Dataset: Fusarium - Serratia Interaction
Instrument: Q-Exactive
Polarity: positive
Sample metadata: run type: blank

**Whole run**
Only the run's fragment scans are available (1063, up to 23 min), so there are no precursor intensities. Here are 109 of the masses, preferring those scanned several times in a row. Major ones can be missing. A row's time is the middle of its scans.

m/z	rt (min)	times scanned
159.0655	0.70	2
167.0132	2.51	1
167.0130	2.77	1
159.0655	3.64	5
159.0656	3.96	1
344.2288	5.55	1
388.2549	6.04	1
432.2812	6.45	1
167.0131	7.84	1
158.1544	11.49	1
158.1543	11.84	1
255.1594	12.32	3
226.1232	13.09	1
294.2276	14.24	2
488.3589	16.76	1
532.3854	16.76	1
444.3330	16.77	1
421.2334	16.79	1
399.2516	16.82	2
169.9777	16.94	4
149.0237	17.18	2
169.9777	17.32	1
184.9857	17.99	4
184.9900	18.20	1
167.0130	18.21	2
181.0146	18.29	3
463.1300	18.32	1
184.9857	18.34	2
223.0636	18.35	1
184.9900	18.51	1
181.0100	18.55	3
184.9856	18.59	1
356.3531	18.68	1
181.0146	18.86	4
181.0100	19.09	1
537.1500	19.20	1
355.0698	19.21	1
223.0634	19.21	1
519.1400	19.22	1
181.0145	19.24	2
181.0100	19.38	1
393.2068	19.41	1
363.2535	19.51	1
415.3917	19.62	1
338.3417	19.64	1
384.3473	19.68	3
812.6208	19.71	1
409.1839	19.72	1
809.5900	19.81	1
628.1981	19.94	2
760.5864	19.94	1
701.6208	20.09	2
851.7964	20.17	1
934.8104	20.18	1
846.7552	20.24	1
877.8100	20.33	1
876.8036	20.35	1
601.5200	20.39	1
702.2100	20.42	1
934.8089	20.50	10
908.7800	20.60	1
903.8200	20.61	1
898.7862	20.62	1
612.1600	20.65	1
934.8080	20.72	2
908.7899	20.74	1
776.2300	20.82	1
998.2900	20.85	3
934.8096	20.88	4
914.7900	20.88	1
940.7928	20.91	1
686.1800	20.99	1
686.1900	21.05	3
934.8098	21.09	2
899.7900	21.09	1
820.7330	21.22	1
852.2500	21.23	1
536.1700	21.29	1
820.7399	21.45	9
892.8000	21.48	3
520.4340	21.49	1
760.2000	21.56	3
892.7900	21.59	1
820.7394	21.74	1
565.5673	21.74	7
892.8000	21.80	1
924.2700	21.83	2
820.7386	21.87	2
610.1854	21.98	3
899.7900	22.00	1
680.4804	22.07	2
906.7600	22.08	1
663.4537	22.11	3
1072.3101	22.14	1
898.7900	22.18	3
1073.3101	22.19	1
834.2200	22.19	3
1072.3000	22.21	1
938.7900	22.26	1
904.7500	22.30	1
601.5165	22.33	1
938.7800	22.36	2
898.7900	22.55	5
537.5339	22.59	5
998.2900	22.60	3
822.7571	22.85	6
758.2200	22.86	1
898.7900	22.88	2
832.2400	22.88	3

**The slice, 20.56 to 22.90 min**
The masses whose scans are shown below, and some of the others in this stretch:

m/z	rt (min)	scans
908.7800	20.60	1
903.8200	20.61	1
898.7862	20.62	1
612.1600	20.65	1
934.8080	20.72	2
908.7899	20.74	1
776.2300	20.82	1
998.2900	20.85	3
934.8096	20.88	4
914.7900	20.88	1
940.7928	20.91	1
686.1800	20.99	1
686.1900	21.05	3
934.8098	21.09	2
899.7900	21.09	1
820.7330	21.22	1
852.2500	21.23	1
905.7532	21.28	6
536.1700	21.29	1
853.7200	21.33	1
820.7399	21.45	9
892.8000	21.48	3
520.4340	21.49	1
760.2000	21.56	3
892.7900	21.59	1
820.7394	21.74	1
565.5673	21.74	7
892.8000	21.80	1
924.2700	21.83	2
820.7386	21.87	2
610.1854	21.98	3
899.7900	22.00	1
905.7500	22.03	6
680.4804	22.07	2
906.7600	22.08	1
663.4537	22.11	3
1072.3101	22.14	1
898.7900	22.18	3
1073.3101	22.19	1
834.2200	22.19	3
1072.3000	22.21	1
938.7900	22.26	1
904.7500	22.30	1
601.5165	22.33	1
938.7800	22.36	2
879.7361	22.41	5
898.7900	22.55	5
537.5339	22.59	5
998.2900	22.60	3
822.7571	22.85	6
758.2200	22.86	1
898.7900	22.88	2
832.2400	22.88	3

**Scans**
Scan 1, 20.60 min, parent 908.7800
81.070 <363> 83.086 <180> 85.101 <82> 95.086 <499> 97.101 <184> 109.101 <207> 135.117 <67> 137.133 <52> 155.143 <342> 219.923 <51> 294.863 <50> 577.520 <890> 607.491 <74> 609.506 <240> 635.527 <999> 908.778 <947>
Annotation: Tentative composition C57H104NaO6+.

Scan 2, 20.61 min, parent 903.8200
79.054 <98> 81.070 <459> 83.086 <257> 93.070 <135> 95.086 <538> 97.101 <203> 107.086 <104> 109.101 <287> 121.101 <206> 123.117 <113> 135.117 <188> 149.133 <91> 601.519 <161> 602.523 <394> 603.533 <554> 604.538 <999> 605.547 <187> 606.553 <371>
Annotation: The ion is C57H108NO6+. What was isolated is the M+1 isotope of that ion.

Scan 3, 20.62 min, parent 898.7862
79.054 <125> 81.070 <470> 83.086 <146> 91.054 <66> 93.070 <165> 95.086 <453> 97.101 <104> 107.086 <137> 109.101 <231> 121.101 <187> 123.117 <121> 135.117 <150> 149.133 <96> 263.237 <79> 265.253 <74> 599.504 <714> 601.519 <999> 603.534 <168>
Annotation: [M+NH4]+ of TG 54:5, C57H100O6 (rule-based lipid annotation).

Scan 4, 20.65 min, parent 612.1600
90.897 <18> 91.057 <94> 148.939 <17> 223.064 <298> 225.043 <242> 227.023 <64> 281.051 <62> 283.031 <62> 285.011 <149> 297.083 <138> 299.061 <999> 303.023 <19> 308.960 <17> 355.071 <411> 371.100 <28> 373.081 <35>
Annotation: Reads as siloxane background ion.

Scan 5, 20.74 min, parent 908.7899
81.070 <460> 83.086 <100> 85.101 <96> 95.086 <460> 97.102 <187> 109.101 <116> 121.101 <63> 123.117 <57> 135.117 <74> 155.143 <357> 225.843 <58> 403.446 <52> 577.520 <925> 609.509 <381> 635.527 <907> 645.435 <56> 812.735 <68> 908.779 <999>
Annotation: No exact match. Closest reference: TG 51:1 ([M+NH4]+ 864.8015), shifted by +43.9898 (+CO2). So [M+NH4]+ of C55H102O8. The scaffold is a hypothesis.

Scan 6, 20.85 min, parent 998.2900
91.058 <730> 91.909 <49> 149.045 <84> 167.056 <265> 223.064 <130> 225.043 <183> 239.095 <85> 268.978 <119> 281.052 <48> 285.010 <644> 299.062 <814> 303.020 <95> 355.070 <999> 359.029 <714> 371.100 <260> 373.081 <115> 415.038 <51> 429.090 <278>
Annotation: Reads as siloxane background ion.

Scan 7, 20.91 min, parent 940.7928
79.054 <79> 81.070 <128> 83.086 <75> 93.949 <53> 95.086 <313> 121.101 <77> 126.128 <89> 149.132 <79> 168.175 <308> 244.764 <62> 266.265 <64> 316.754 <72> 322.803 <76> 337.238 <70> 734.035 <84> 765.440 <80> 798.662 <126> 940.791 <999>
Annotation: Tentative composition C57H107NNaO7+. This ion alone may not settle the call.

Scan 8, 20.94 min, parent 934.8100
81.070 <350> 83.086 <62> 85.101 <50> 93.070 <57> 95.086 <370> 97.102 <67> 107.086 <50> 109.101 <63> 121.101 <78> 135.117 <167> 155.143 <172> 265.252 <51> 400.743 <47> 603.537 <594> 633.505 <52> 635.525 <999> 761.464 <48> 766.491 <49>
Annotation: C57H108NO8+; most likely C57H104O8 as [M+NH4]+. No structure assigned.
Chance of each structure for C57H104O8 [M+NH4]+:
  CCCCCCCCC=CCCCCCCCC(=O)OCC(COC(=O)CCCCCCCOC(=O)CCCCCCCCC)OC(=O)CCCCCCCC=CCCCCCCCC (in silico) (0.13)
  other (0.87)

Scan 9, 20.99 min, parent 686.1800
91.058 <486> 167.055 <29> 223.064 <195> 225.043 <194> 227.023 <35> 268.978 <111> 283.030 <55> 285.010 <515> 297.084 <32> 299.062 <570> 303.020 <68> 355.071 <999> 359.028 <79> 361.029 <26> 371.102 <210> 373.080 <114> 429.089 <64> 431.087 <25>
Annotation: Reads as siloxane background ion.

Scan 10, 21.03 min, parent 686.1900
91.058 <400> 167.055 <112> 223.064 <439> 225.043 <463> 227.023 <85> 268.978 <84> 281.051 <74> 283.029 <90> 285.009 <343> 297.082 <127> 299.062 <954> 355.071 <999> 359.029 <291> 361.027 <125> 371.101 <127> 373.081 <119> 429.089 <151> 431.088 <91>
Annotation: Reads as siloxane background ion.

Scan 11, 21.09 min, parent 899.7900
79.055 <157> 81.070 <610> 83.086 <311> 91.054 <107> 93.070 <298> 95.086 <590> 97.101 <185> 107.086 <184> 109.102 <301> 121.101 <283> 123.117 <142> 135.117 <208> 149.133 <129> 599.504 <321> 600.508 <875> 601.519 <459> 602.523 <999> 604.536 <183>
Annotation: The ion is C57H104NO6+. What was isolated is the M+1 isotope of that ion.

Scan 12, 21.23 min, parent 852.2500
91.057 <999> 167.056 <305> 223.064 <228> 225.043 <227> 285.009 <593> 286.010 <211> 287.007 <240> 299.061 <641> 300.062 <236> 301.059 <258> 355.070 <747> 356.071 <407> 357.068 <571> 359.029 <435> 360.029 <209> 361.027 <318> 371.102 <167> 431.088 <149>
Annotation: Reads as siloxane background ion.

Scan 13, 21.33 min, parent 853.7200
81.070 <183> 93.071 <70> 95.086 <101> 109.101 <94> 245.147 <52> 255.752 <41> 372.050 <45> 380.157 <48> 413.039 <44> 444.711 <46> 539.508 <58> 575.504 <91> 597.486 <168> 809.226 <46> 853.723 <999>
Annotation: By mass alone: 109.101 C8H13+, 95.086 C7H11+, 93.071 C7H9+, 81.070 C6H9+.

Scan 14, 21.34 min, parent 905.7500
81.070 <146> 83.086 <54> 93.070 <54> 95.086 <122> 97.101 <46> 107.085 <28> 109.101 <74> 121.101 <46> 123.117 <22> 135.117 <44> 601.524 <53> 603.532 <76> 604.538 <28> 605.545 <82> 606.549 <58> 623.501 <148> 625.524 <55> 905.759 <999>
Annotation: Tentative composition C57H100NaO6+.

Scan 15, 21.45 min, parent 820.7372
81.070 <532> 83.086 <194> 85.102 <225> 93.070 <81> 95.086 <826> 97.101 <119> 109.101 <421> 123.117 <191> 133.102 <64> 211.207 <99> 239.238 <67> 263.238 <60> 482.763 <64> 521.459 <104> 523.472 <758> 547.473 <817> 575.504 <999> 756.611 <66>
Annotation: [M+NH4]+ of TG 48:2, C51H94O6 (rule-based lipid annotation).

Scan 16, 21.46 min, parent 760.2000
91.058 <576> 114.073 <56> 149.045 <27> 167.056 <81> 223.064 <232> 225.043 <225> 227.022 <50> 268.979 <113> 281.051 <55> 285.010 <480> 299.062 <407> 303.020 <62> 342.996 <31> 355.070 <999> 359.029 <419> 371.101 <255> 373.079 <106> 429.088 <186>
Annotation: Reads as siloxane background ion.

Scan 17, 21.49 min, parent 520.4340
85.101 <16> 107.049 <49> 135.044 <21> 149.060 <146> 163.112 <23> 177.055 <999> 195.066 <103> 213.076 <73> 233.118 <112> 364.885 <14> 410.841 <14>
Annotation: C32H58NO4+; most likely C32H54O4 as [M+NH4]+. No structure assigned.

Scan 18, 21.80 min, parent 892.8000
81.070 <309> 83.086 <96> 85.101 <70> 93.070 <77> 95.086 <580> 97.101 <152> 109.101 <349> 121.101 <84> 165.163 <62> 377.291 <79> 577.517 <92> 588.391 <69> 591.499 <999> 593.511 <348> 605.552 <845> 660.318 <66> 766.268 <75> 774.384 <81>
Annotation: Tentative composition C55H106NO7+.

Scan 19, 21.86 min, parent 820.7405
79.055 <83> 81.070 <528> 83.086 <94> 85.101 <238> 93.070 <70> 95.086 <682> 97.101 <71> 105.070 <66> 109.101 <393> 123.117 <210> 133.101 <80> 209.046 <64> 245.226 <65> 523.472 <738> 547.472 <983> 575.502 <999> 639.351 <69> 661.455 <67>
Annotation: [M+NH4]+ of TG 48:2, C51H94O6 (rule-based lipid annotation).

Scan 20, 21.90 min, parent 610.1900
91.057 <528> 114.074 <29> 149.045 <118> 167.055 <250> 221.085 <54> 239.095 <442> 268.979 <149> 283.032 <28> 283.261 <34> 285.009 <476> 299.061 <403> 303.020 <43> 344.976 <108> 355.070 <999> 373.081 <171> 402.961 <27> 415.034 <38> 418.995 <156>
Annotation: Reads as siloxane background ion.

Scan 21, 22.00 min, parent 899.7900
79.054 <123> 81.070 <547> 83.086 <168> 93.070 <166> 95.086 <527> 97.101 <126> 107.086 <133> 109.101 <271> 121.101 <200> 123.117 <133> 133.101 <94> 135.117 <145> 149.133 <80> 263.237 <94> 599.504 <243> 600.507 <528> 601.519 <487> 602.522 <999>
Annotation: The ion is C57H104NO6+. Class: Glycerolipids. What was isolated is the M+1 isotope of that ion.

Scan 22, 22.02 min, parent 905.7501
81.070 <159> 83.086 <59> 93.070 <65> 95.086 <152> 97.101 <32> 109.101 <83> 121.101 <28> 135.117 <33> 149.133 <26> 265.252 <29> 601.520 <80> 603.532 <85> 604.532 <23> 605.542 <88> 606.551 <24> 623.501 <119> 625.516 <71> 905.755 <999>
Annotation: Tentative composition C57H100NaO6+.

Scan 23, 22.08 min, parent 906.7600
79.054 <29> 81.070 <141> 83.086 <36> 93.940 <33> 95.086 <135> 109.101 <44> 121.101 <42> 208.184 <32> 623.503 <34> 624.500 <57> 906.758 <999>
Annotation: By mass alone: 121.101 C9H13+, 109.101 C8H13+, 95.086 C7H11+, 83.086 C6H11+, 81.070 C6H9+.

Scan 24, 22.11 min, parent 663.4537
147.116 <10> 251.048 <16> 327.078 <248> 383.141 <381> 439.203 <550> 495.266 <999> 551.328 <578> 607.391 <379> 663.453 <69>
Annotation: [M+H]+, C42H63O4P, CC(C)(C)c1ccc(OP(=O)(Oc2ccc(C(C)(C)C)cc2C(C)(C)C)Oc2ccc(C(C)(C)C)cc2C(C)(C)C)c(C(C)(C)C)c1, Tris(2,4-di-tert-butylphenyl)phosphate [level 2]

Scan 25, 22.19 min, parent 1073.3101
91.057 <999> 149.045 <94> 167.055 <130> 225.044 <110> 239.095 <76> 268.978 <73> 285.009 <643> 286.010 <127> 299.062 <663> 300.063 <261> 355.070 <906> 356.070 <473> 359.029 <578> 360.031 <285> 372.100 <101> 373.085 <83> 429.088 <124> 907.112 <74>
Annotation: Reads as siloxane background ion.

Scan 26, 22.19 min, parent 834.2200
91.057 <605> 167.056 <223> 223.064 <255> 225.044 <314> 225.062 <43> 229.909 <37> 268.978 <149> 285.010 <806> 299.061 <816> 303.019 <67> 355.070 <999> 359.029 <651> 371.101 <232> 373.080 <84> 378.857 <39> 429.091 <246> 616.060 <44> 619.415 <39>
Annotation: Reads as siloxane background ion.

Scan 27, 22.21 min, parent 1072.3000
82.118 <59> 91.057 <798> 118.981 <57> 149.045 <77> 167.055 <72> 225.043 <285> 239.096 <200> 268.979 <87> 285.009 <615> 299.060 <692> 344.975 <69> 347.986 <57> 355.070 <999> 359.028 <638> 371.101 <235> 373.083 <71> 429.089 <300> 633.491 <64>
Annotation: Reads as siloxane background ion.

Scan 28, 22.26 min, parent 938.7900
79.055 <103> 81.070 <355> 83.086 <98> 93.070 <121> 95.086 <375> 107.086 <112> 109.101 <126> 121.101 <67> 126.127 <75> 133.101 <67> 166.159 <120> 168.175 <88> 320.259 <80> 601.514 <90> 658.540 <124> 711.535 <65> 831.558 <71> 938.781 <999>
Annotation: By mass alone: 166.159 C11H20N+, 109.101 C8H13+, 95.086 C7H11+, 93.070 C7H9+, 81.070 C6H9+.

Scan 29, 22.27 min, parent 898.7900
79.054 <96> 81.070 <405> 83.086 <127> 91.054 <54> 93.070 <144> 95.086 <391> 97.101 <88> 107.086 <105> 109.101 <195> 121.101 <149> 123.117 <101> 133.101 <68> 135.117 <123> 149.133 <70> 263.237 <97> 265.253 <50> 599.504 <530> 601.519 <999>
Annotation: [M+NH4]+ of TG 54:5, C57H100O6 (rule-based lipid annotation).

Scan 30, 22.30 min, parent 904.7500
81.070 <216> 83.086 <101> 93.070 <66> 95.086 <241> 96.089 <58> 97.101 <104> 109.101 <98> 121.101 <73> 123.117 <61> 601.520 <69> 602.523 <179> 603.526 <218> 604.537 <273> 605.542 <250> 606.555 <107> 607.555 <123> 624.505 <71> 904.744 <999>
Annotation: By mass alone: 109.101 C8H13+, 97.101 C7H13+, 95.086 C7H11+, 83.086 C6H11+, 81.070 C6H9+.

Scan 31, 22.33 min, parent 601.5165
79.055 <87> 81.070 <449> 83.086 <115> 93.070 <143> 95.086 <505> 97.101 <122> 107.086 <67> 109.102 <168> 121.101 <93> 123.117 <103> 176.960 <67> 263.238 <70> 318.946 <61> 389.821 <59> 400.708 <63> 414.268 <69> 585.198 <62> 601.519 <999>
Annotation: C39H69O4+; most likely C39H70O5 as [M+H-H2O]+. No structure assigned.

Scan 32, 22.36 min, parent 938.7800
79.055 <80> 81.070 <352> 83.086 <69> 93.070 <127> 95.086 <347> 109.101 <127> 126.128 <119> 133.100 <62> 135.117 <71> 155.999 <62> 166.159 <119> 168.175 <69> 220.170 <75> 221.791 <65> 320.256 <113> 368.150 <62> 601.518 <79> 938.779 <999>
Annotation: Tentative composition C59H104NO7+.

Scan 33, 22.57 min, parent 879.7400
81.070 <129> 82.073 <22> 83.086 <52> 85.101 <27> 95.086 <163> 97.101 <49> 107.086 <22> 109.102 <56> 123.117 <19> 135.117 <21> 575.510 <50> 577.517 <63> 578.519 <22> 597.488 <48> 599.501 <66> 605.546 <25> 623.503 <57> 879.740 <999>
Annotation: C55H100NaO6+; most likely C55H100O6 as [M+Na]+. No structure assigned.

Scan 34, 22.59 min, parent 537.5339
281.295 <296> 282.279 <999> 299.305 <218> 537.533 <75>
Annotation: [M+H]+ of C34H68N2O2; a weak lead is N-[2-(hexadecanoylamino)ethyl]hexadecanamide, CCCCCCCCCCCCCCCC(=O)NCCNC(=O)CCCCCCCCCCCCCCC or something close to it.
Chance of each structure for C34H68N2O2 [M+H]+:
  N-[2-(hexadecanoylamino)ethyl]hexadecanamide, CCCCCCCCCCCCCCCC(=O)NCCNC(=O)CCCCCCCCCCCCCCC (0.42)
  2-hexyl-N-[2-(2-hexyldecanoylamino)ethyl]decanamide, CCCCCCCCC(CCCCCC)C(=O)NCCNC(=O)C(CCCCCC)CCCCCCCC (0.04)
  other (0.54)

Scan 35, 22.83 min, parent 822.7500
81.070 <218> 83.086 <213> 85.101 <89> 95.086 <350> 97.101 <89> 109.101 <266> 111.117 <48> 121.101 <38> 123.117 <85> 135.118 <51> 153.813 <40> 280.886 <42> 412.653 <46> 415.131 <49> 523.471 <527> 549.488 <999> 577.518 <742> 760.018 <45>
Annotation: C51H100NO6+; most likely C51H96O6 as [M+NH4]+. No structure assigned. Class: Glycerolipids.

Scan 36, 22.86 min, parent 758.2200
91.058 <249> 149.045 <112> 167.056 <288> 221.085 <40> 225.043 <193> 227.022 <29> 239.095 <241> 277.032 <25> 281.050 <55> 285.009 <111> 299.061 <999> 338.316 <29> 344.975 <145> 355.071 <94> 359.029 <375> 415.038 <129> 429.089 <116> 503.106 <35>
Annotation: Reads as siloxane background ion.

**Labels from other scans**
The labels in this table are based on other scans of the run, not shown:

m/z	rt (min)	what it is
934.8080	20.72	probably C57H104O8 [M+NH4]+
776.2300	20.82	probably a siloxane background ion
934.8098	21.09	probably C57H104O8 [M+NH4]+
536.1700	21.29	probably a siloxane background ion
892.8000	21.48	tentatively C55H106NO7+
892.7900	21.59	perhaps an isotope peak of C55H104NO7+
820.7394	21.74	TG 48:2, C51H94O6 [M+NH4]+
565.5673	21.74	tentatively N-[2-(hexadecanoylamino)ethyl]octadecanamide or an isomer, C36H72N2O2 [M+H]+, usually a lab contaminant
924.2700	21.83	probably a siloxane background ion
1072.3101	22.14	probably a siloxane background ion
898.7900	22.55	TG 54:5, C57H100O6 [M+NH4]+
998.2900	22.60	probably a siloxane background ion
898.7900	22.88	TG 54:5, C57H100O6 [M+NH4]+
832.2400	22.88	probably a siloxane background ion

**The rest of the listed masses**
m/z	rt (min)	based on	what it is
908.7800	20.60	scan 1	perhaps an isotope peak of C57H104NaO6+
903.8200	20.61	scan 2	perhaps an isotope peak of C57H108NO6+
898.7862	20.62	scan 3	TG 54:5, C57H100O6 [M+NH4]+
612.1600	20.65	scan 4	probably a siloxane background ion
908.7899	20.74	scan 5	probably C55H102O8 [M+NH4]+
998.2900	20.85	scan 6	probably a siloxane background ion
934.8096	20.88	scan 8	probably C57H104O8 [M+NH4]+
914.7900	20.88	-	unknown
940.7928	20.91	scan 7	tentatively C57H107NNaO7+
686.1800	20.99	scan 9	probably a siloxane background ion
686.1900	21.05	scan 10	probably a siloxane background ion
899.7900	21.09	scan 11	perhaps an isotope peak of C57H104NO6+
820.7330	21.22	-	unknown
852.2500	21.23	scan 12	probably a siloxane background ion
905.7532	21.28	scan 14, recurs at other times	perhaps an isotope peak of C57H100NaO6+ (perhaps background, or a peak's tail)
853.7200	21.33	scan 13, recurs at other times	unknown (perhaps background, or a peak's tail)
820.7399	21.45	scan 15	TG 48:2, C51H94O6 [M+NH4]+
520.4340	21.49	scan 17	probably C32H54O4 [M+NH4]+
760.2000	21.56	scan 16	probably a siloxane background ion
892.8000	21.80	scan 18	tentatively C55H106NO7+
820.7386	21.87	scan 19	TG 48:2, C51H94O6 [M+NH4]+
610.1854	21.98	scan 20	probably a siloxane background ion
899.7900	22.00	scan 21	perhaps an isotope peak of C57H104NO6+
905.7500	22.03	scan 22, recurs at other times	perhaps an isotope peak of C57H100NaO6+ (perhaps background, or a peak's tail)
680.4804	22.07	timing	probably [M+NH4]+ of the molecule that gives 663.4537 (putatively Tris(2,4-di-tert-butylphenyl)phosphate), usually a lab contaminant
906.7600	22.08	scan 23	unknown
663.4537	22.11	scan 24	putatively Tris(2,4-di-tert-butylphenyl)phosphate, C42H63O4P [M+H]+, usually a lab contaminant
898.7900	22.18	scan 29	TG 54:5, C57H100O6 [M+NH4]+
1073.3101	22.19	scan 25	probably a siloxane background ion
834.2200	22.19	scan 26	probably a siloxane background ion
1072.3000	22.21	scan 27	probably a siloxane background ion
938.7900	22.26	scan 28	unknown
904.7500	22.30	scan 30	unknown
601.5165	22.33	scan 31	probably C39H70O5 [M+H-H2O]+
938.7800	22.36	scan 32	tentatively C59H104NO7+
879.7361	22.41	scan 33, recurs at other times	probably C55H100O6 [M+Na]+ (perhaps background, or a peak's tail)
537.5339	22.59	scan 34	tentatively N-[2-(hexadecanoylamino)ethyl]hexadecanamide or an isomer, C34H68N2O2 [M+H]+, usually a lab contaminant
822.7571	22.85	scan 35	probably C51H96O6 [M+NH4]+
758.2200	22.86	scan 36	probably a siloxane background ion

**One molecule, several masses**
- At 22.11 min, 2 masses probably come from one molecule, putatively Tris(2,4-di-tert-butylphenyl)phosphate (C42H63O4P), usually a lab contaminant: 663.4537 [M+H]+ and 680.4804 [M+NH4]+.